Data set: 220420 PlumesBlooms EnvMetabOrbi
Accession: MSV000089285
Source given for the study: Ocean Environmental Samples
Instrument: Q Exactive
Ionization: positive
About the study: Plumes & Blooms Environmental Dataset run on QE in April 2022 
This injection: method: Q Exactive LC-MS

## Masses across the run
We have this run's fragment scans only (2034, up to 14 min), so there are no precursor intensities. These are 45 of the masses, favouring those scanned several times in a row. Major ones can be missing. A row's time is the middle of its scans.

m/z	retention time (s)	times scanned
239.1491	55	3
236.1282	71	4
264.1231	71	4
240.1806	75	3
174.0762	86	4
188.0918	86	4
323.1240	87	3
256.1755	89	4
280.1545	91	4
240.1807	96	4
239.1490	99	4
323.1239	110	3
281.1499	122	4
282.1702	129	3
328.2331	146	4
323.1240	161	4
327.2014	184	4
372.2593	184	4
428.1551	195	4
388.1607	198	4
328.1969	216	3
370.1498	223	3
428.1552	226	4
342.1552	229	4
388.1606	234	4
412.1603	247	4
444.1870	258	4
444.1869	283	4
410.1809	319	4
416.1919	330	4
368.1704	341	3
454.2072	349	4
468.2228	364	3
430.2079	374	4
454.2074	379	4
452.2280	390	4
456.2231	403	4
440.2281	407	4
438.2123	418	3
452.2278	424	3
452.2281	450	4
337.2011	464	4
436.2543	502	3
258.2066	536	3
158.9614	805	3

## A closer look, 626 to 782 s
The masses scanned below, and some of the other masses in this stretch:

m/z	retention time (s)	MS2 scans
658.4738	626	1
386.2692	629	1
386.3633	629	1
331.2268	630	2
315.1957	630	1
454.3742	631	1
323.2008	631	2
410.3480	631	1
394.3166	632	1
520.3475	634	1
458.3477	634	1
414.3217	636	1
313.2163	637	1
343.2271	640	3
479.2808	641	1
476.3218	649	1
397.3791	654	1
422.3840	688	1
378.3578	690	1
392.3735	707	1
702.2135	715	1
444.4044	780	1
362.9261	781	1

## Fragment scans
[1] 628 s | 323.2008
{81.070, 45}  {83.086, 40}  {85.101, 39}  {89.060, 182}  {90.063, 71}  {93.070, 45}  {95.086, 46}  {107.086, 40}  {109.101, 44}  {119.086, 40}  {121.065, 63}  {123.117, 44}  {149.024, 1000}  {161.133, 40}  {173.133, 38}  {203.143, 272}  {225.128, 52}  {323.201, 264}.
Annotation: Ion formula probably C22H27O2+. This scan alone may not settle the call. Much of the strong signal is not assigned to this ion.

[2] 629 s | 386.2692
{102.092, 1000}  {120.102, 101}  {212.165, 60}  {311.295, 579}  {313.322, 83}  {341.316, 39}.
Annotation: Ion formula probably C24H36NO3+. Another ion of the same compound would help confirm this. Confidence 0.67.
Peak assignments:
- m/z 102.092 C5H12NO+
- m/z 120.102 C5H14NO2+
- m/z 212.165 C12H22NO2+

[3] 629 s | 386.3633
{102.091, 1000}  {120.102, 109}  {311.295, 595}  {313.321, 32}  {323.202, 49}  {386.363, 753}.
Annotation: Likely formula C23H47NO3 ([M+H]+, ion C23H48NO3+). Confidence 0.98. Likely class: Fatty Acyls.
Possible structures for C23H47NO3 [M+H]+ (probability):
- 2-[2-hydroxyethyl(methyl)amino]ethyl octadecanoate, CCCCCCCCCCCCCCCCCC(=O)OCCN(C)CCO: 0.15
- CCCCCCCCCCCCCCCCCC(=O)N(CCO)CC(C)O (in silico): 0.03
- none of these: 0.82
Peak assignments:
- m/z 102.091 C5H12NO+
- m/z 120.102 C5H14NO2+
- m/z 311.295 C20H39O2+ loss of C3H9NO
- m/z 386.363 C23H48NO3+ (precursor)

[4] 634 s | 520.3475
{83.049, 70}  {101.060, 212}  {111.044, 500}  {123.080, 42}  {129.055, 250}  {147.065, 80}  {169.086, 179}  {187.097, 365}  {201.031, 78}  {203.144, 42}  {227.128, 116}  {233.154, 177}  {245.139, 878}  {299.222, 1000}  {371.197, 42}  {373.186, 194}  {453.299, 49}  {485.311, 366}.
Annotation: Likely formula C26H46O9 ([M+NH4]+, ion C26H50NO9+). Confidence 0.98.
Peak assignments:
- m/z 83.049 C5H7O+
- m/z 101.060 C5H9O2+
- m/z 111.044 C6H7O2+
- m/z 123.080 C8H11O+
- m/z 129.055 C6H9O3+
- m/z 147.065 C6H11O4+
- m/z 169.086 C9H13O3+
- m/z 187.097 C9H15O4+
- m/z 203.144 C14H19O+
- m/z 227.128 C12H19O4+
- m/z 233.154 C15H21O2+
- m/z 245.139 C12H21O5+
- m/z 299.222 C17H31O4+
- m/z 485.311 C26H45O8+ loss of H2O + NH3

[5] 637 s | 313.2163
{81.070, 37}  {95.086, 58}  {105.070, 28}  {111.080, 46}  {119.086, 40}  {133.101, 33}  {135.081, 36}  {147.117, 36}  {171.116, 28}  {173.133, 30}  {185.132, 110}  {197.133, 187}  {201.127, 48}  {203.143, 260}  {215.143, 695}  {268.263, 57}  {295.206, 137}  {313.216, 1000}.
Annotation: Ion formula C21H29O2+; adduct and structure open. Confidence 0.99.
Peak assignments:
- m/z 81.070 C6H9+
- m/z 95.086 C7H11+
- m/z 105.070 C8H9+
- m/z 111.080 C7H11O+
- m/z 119.086 C9H11+
- m/z 133.101 C10H13+
- m/z 135.081 C9H11O+
- m/z 147.117 C11H15+
- m/z 173.133 C13H17+
- m/z 185.132 C14H17+
- m/z 197.133 C15H17+
- m/z 201.127 C14H17O+
- m/z 203.143 C14H19O+
- m/z 215.143 C15H19O+ loss of C6H10O
- m/z 295.206 C21H27O+ loss of H2O
- m/z 313.216 C21H29O2+ (precursor)

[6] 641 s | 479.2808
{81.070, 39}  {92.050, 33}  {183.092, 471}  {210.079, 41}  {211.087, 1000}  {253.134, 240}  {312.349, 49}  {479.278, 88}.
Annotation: Candidate ion formulas, none certain: C31H35N4O+, score 0.34. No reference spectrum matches.

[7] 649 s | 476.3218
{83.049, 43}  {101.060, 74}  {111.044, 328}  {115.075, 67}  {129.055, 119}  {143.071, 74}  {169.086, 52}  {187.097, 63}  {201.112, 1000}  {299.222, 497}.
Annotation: Likely formula C24H42O8 ([M+NH4]+, ion C24H46NO8+). Confidence 0.99.
Peak assignments:
- m/z 83.049 C5H7O+
- m/z 101.060 C5H9O2+
- m/z 111.044 C6H7O2+
- m/z 115.075 C6H11O2+
- m/z 129.055 C6H9O3+
- m/z 143.071 C7H11O3+
- m/z 169.086 C9H13O3+
- m/z 187.097 C9H15O4+
- m/z 201.112 C10H17O4+
- m/z 299.222 C17H31O4+

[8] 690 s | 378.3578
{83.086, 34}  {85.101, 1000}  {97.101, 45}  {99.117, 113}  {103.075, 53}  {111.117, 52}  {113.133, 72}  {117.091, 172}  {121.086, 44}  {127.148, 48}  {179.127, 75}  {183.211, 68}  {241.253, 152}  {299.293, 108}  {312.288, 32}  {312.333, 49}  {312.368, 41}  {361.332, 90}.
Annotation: Likely formula C21H44O4 ([M+NH4]+, ion C21H48NO4+). Confidence 0.96. Likely class: Organooxygen compounds.
Peak assignments:
- m/z 85.101 C6H13+
- m/z 97.101 C7H13+
- m/z 99.117 C7H15+
- m/z 103.075 C5H11O2+
- m/z 111.117 C8H15+
- m/z 113.133 C8H17+
- m/z 117.091 C6H13O2+
- m/z 121.086 C5H13O3+
- m/z 127.148 C9H19+
- m/z 179.127 C8H19O4+
- m/z 183.211 C13H27+
- m/z 361.332 C21H45O4+ loss of NH3

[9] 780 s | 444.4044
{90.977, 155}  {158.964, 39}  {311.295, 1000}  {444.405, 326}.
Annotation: Ion formula probably C26H54NO4+. Confidence 0.68.
Peak assignments:
- m/z 311.295 C20H39O2+
- m/z 444.405 C26H54NO4+ (precursor)

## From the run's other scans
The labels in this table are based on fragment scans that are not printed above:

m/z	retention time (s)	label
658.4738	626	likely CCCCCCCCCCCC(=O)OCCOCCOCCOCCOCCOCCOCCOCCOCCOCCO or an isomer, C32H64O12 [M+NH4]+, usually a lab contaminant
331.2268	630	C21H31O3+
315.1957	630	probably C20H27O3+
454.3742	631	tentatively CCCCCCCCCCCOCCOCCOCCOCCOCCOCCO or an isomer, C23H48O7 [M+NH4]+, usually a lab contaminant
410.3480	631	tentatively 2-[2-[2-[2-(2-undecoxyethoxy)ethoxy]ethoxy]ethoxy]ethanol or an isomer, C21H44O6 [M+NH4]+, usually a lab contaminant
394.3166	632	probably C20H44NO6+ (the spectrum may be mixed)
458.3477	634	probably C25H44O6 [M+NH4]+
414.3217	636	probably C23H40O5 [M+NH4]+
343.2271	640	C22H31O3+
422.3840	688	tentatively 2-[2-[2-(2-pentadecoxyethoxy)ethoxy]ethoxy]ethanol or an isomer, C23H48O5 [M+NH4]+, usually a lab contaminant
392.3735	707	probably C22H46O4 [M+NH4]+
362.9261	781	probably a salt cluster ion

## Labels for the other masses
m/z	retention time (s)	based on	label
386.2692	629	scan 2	tentatively C24H36NO3+
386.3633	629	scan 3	probably C23H47NO3 [M+H]+
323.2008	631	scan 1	tentatively C22H27O2+ (the spectrum may be mixed)
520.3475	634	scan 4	probably C26H46O9 [M+NH4]+
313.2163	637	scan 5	C21H29O2+
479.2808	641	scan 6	unknown
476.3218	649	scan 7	probably C24H42O8 [M+NH4]+
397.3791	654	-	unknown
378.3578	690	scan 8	probably C21H44O4 [M+NH4]+
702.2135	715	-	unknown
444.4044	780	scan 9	tentatively C26H54NO4+